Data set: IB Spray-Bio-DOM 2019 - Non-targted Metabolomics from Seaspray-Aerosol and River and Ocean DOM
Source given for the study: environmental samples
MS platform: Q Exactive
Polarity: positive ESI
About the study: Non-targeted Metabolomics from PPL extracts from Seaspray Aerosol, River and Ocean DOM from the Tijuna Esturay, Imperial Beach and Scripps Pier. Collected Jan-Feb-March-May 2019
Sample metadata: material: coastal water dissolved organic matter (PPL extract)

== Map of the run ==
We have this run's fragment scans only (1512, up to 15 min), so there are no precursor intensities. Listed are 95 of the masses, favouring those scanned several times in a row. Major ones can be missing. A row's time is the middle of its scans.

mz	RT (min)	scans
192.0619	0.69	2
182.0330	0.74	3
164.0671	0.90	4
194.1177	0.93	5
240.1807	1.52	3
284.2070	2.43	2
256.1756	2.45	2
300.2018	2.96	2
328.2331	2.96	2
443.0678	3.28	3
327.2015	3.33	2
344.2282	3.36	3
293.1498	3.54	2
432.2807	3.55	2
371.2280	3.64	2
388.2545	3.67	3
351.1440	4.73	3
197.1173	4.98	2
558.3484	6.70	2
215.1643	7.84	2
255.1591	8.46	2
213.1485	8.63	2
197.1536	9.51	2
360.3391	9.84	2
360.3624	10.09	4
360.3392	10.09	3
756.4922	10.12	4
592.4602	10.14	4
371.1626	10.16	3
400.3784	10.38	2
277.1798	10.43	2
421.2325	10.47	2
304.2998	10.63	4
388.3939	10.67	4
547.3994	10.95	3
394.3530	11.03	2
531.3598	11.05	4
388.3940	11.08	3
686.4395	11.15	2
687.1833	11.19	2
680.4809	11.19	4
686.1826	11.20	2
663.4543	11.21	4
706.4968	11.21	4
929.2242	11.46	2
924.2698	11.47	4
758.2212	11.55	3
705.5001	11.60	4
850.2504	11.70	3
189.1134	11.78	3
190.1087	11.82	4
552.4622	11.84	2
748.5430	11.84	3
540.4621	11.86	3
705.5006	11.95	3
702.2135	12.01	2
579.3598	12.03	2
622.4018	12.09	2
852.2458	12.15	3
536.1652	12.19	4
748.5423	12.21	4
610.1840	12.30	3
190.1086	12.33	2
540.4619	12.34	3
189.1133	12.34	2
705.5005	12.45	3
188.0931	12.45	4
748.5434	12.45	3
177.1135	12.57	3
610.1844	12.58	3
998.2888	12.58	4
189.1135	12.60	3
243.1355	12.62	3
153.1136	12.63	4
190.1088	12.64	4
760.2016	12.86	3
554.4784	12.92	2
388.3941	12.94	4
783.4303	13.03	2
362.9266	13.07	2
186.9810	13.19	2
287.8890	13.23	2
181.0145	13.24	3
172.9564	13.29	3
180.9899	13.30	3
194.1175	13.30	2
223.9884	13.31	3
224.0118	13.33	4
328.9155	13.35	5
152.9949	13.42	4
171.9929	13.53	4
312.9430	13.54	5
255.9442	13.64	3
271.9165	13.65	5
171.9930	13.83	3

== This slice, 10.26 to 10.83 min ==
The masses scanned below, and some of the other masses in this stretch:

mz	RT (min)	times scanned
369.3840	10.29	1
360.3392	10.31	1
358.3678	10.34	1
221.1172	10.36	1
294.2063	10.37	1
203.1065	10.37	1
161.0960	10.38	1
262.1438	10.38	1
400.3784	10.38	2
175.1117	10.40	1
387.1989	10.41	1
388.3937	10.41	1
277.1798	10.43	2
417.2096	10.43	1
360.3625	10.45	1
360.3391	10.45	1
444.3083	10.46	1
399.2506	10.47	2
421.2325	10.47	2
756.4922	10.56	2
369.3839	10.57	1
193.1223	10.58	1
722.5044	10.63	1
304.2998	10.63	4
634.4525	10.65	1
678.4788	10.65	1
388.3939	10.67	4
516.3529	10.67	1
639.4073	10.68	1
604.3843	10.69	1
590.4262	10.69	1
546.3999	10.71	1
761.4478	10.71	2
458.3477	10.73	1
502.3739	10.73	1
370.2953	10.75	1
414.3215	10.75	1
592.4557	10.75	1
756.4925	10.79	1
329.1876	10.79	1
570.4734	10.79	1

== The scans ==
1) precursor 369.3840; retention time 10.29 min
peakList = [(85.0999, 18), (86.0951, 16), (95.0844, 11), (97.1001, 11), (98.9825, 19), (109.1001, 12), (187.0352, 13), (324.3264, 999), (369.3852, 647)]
Mass differences fit C2H7N to 324.3264. [M+H]+ of C23H48N2O; probably Stearamidopropyl dimethylamine, CCCCCCCCCCCCCCCCCC(=O)NCCCN(C)C or a near isomer. (p = 0.81)

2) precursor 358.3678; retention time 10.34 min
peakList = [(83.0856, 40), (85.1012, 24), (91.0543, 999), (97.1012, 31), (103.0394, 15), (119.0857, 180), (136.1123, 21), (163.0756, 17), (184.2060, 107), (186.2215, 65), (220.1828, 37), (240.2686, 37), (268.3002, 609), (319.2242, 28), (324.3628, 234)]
Ion formula probably C22H48NO2+.

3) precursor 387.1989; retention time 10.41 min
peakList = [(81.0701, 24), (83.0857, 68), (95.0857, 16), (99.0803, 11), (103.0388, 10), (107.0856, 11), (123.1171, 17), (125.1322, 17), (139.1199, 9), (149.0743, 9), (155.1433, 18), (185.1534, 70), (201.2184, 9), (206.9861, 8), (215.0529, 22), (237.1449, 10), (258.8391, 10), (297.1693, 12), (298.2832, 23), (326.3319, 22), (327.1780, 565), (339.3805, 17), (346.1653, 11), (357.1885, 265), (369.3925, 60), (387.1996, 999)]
Mass differences fit CH2O to 357.1885, C2H4O2 to 327.1780. Ion formula probably C17H32NaO8+. (p = 0.70)

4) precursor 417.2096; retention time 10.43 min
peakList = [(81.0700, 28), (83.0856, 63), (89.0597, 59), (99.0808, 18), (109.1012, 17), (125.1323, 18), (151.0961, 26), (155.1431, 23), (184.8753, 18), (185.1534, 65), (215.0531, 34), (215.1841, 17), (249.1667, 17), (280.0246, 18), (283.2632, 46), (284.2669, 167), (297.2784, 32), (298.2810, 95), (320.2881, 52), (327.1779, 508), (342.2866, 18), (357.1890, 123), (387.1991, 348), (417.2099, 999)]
Mass differences fit CH2O to 387.1991, C2H4O2 to 357.1890. Likely formula C18H34O9 ([M+Na]+, ion C18H34NaO9+). This ion alone may not settle the call. (p = 0.89)

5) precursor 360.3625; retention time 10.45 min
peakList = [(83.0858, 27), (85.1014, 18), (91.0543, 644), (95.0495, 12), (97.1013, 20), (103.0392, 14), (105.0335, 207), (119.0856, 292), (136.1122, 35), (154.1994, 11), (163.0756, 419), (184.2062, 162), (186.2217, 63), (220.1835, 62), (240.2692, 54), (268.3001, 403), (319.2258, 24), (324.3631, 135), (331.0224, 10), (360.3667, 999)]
By mass alone: 136.1122 C9H14N+, 119.0856 C9H11+, 91.0543 C7H7+. Commonly read as 91.0543 (benzyl or tropylium), though other structures fit.

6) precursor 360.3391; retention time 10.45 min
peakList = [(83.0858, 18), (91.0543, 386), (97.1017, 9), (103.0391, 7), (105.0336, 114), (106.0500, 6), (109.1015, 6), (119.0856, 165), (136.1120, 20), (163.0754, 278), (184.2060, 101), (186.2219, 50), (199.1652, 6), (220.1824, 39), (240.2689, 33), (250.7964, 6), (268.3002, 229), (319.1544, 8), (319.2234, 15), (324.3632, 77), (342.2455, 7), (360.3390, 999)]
Mass differences fit HCl to 324.3632. By mass alone: 136.1120 C9H14N+, 119.0856 C9H11+, 91.0543 C7H7+. Commonly read as 91.0543 (benzyl or tropylium), though other structures fit.

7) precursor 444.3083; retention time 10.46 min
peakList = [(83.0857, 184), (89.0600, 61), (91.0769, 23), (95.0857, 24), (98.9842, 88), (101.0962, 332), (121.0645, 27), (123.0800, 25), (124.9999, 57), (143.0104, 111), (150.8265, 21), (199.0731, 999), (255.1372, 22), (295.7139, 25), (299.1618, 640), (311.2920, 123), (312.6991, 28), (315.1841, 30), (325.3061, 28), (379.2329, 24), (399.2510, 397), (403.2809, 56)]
Mass differences fit C2H7N to 399.2510. Likely formula C20H43O7P ([M+NH4]+, ion C20H47NO7P+). (p = 0.83).
Possible structures for C20H43O7P [M+NH4]+ (probability):
CCCCCCOCCOP(=O)(OCCOCCCC)OCCOCCCC (in silico): 0.10
something else: 0.90

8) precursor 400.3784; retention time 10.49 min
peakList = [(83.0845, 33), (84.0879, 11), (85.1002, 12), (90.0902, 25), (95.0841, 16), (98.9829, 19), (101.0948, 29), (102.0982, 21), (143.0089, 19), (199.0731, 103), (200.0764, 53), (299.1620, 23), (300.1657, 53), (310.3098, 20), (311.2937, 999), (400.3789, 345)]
Ion formula C24H50NO3+; adduct and structure open.

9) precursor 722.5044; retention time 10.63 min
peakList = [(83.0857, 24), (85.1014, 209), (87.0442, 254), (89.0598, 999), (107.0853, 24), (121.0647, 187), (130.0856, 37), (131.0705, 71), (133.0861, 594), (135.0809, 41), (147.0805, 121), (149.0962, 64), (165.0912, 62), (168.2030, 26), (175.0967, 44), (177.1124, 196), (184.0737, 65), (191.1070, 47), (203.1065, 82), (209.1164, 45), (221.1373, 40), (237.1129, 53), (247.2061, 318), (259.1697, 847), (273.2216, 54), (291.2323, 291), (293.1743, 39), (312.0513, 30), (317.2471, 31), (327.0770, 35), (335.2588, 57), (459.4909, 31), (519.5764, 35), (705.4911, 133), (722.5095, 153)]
Tentatively CCCCCCCCCc1ccc(OCCOCCOCCOCCOCCOCCOCCOCCOCCOCCOCCO)cc1 or a related isomer (C37H68O12, [M+NH4]+). (p = 0.52).
Possible structures for C37H68O12 [M+NH4]+ (probability):
CCCCCCCCCc1ccc(OCCOCCOCCOCCOCCOCCOCCOCCOCCOCCOCCO)cc1: 0.34
CCCCCCC(C)(C)c1ccc(OCCOCCOCCOCCOCCOCCOCCOCCOCCOCCOCCO)cc1: 0.09
CCC(C)CCC(CC)c1ccc(OCCOCCOCCOCCOCCOCCOCCOCCOCCOCCOCCO)cc1: 0.04
something else: 0.53

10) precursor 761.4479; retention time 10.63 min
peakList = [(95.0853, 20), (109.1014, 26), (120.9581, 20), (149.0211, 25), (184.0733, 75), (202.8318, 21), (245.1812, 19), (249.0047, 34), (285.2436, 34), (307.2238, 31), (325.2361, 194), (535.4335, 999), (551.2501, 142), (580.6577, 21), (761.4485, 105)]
Probably SQDG 28:0, C37H70O12S, as [M+Na]+. (p = 0.76)

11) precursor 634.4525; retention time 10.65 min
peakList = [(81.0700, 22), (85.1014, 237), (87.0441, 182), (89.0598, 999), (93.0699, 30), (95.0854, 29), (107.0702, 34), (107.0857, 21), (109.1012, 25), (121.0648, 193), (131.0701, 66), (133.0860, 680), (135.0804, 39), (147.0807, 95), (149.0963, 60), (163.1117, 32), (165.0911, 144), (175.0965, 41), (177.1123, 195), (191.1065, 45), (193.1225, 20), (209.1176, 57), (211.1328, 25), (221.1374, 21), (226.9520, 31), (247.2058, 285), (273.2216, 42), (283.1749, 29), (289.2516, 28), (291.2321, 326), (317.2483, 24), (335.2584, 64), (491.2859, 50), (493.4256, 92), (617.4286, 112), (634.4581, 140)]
C33H60O10, seen as [M+NH4]+. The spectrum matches Nonoxynol-9, c1cc(OCCOCCOCCOCCOCCOCCOCCOCCOCCO)ccc1CCCCCCCCC (MSI level 2). Stereochemistry is not determined.

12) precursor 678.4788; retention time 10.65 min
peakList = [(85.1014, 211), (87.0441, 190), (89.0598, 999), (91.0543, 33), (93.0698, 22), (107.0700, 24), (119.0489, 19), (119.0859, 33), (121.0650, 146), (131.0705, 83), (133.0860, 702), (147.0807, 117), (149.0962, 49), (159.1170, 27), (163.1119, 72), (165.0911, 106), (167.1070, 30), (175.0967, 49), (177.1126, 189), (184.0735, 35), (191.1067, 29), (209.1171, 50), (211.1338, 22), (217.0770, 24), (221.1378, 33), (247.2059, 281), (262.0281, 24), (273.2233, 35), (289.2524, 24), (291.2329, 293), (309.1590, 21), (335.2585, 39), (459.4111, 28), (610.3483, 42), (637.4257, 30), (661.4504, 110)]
Tentatively CCCCCCCCCc1ccc(OCCOCCOCCOCCOCCOCCOCCOCCOCCOCCO)cc1 or a related isomer (C35H64O11, [M+NH4]+). (p = 0.52).
Possible structures for C35H64O11 [M+NH4]+ (probability):
CCCCCCCCCc1ccc(OCCOCCOCCOCCOCCOCCOCCOCCOCCOCCO)cc1: 0.18
CCCCCCC(C)(C)c1ccc(OCCOCCOCCOCCOCCOCCOCCOCCOCCOCCO)cc1: 0.14
CC(C)CC(C)CC(C)c1ccc(OCCOCCOCCOCCOCCOCCOCCOCCOCCOCCO)cc1: 0.06
something else: 0.62

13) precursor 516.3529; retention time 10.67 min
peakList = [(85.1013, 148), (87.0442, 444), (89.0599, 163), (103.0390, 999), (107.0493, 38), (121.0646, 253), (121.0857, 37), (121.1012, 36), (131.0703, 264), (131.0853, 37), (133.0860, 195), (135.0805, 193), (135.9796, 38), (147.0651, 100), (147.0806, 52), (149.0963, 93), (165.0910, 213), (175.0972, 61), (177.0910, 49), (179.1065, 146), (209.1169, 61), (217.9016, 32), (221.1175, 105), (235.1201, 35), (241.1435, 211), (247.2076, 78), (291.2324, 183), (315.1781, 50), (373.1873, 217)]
Tentatively CCCCCCCCCc1ccc(OCCOCCOCCOCCOCCOCC(=O)O)cc1 or a related isomer (C27H46O8, [M+NH4]+). (p = 0.52).
Possible structures for C27H46O8 [M+NH4]+ (probability):
CCCCCCCCCc1ccc(OCCOCCOCCOCCOCCOCC(=O)O)cc1: 0.42
CCC(C)CCC(CC)c1ccc(OCCOCCOCCOCCOCCOCC(=O)O)cc1: 0.08
something else: 0.50

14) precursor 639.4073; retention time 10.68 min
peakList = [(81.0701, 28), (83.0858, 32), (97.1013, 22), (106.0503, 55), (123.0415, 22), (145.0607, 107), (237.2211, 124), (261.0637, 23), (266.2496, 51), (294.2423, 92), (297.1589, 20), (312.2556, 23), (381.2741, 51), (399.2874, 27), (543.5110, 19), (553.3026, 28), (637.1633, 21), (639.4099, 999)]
Elutes with scan 11, and the two masses fit one molecule, C33H60O10, as [M+NH4]+ there and [M+Na]+ here. That would make the ion C33H60NaO10+.

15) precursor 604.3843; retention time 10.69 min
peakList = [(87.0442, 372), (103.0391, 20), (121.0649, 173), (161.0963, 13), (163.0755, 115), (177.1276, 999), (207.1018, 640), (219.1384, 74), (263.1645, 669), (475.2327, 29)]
Likely Cc1cc(CCC(=O)OCCOCCOCCOC(=O)CCc2cc(C)c(O)c(C(C)(C)C)c2)cc(C(C)(C)C)c1O (C34H50O8, [M+NH4]+). (p = 0.85). Likely class: Benzene and substituted derivatives.
Possible structures for C34H50O8 [M+NH4]+ (probability):
Cc1cc(CCC(=O)OCCOCCOCCOC(=O)CCc2cc(C)c(O)c(C(C)(C)C)c2)cc(C(C)(C)C)c1O: 0.85
something else: 0.15

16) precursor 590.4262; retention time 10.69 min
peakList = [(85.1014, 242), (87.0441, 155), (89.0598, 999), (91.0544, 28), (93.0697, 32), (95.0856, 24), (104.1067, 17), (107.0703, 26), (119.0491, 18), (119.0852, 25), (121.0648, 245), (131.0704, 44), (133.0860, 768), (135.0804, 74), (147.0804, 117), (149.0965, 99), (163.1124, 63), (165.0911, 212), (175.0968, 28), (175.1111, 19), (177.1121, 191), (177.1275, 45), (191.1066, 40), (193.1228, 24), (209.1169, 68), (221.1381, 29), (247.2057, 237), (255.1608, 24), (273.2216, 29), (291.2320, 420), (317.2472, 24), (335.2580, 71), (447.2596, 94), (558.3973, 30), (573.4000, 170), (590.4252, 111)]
Mass differences fit NH3 to 573.4000. Tentatively CCCCCCCCCc1ccc(OCCOCCOCCOCCOCCOCCOCCOCCO)cc1 or a related isomer (C31H56O9, [M+NH4]+). (p = 0.52).
Possible structures for C31H56O9 [M+NH4]+ (probability):
CCCCCCCCCc1ccc(OCCOCCOCCOCCOCCOCCOCCOCCO)cc1: 0.30
CCCCCCC(C)(C)c1ccc(OCCOCCOCCOCCOCCOCCOCCOCCO)cc1: 0.20
something else: 0.50

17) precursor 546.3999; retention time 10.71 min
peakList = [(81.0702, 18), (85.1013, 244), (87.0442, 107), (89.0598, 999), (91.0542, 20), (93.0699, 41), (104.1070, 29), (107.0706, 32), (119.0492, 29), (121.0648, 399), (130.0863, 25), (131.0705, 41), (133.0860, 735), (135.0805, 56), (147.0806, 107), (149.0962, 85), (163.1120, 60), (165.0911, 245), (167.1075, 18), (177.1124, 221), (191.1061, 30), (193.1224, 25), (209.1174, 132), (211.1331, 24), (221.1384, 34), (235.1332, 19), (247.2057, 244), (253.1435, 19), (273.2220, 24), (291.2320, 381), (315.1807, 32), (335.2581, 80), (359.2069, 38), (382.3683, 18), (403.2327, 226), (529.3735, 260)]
Mass differences fit NH3 to 529.3735. Tentatively CCCCCCCCCc1ccc(OCCOCCOCCOCCOCCOCCOCCO)cc1 or a related isomer (C29H52O8, [M+NH4]+). (p = 0.52). Likely class: Benzene and substituted derivatives.
Possible structures for C29H52O8 [M+NH4]+ (probability):
CCCCCCCCCc1ccc(OCCOCCOCCOCCOCCOCCOCCO)cc1: 0.22
CCCCCCC(C)(C)c1ccc(OCCOCCOCCOCCOCCOCCOCCO)cc1: 0.18
something else: 0.60

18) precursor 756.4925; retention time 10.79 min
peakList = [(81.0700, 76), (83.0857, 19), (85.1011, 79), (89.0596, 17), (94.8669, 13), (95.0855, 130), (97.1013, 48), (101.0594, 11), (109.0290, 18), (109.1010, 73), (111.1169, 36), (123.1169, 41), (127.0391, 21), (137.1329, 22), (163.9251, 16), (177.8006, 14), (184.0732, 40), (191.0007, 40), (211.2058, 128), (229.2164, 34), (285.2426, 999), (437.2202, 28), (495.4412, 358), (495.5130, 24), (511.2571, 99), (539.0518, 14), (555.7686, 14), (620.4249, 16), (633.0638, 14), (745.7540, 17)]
Elutes with scan 10, and the two masses fit one molecule, C37H70O12S, as [M+Na]+ there and [M+NH4]+ here. Lipid: SQDG 14:0_14:0 (C37H70O12S, [M+NH4]+).

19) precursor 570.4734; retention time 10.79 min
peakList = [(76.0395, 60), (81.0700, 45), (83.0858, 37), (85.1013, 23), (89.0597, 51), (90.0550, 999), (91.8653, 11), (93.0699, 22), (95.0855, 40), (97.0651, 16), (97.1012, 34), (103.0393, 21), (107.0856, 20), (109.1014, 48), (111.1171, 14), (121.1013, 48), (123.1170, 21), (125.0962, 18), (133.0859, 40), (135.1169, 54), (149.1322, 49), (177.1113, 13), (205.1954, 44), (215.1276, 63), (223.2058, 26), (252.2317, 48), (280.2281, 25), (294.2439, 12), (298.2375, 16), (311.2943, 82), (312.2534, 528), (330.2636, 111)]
Ion formula C33H64NO6+; adduct and structure open. (p = 0.96)

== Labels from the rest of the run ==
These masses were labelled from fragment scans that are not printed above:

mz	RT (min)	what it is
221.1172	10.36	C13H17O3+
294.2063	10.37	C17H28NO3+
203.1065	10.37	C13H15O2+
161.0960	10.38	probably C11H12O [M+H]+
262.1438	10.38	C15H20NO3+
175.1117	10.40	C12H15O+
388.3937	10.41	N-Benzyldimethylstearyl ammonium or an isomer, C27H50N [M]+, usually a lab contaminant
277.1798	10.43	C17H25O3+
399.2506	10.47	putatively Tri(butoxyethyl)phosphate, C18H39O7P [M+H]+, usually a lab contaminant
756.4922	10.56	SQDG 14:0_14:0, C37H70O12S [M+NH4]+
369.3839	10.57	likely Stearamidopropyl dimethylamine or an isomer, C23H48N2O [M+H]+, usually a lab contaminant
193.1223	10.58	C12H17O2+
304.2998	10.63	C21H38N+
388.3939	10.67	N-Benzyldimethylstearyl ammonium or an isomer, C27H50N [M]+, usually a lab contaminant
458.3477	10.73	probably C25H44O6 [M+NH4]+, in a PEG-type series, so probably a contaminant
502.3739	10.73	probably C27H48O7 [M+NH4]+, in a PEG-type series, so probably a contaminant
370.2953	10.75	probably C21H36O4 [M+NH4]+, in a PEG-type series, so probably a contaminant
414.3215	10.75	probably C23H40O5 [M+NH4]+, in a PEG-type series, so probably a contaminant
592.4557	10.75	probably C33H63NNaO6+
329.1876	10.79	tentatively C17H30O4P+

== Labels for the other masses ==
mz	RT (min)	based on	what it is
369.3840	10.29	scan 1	likely Stearamidopropyl dimethylamine or an isomer, C23H48N2O [M+H]+, usually a lab contaminant
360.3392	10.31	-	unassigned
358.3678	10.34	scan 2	tentatively C22H48NO2+
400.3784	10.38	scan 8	probably C24H50NO3+
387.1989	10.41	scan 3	tentatively C17H32NaO8+
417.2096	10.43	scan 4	probably C18H34O9 [M+Na]+
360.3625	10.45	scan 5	unassigned
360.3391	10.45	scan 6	unassigned
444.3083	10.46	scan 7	probably C20H43O7P [M+NH4]+
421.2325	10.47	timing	probably [M+Na]+ of the molecule that gives 399.2506 (putatively Tri(butoxyethyl)phosphate), usually a lab contaminant
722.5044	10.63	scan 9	tentatively CCCCCCCCCc1ccc(OCCOCCOCCOCCOCCOCCOCCOCCOCCOCCOCCO)cc1 or an isomer, C37H68O12 [M+NH4]+, usually a lab contaminant
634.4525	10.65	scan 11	putatively Nonoxynol-9, C33H60O10 [M+NH4]+, usually a lab contaminant
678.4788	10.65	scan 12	tentatively CCCCCCCCCc1ccc(OCCOCCOCCOCCOCCOCCOCCOCCOCCOCCO)cc1 or an isomer, C35H64O11 [M+NH4]+, usually a lab contaminant
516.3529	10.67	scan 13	tentatively CCCCCCCCCc1ccc(OCCOCCOCCOCCOCCOCC(=O)O)cc1 or an isomer, C27H46O8 [M+NH4]+, usually a lab contaminant
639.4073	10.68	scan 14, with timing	probably [M+Na]+ of the molecule that gives 634.4525 (putatively Nonoxynol-9), usually a lab contaminant
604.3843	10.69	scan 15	likely Cc1cc(CCC(=O)OCCOCCOCCOC(=O)CCc2cc(C)c(O)c(C(C)(C)C)c2)cc(C(C)(C)C)c1O, C34H50O8 [M+NH4]+, usually a lab contaminant
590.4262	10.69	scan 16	tentatively CCCCCCCCCc1ccc(OCCOCCOCCOCCOCCOCCOCCOCCO)cc1 or an isomer, C31H56O9 [M+NH4]+, usually a lab contaminant
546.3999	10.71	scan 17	tentatively CCCCCCCCCc1ccc(OCCOCCOCCOCCOCCOCCOCCO)cc1 or an isomer, C29H52O8 [M+NH4]+, usually a lab contaminant
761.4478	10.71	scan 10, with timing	probably [M+Na]+ of the molecule that gives 756.4925 (SQDG 14:0_14:0)
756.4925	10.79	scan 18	SQDG 14:0_14:0, C37H70O12S [M+NH4]+
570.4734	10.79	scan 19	C33H64NO6+

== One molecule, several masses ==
- At 10.47 min, 2 masses probably come from one molecule, putatively Tri(butoxyethyl)phosphate (C18H39O7P), usually a lab contaminant: 399.2506 [M+H]+ and 421.2325 [M+Na]+.
- At 10.65 min, 2 masses probably come from one molecule, putatively Nonoxynol-9 (C33H60O10), usually a lab contaminant: 634.4525 [M+NH4]+ and 639.4073 [M+Na]+.
- At 10.79 min, 2 masses probably come from one molecule, SQDG 14:0_14:0 (C37H70O12S): 756.4925 [M+NH4]+ and 761.4478 [M+Na]+.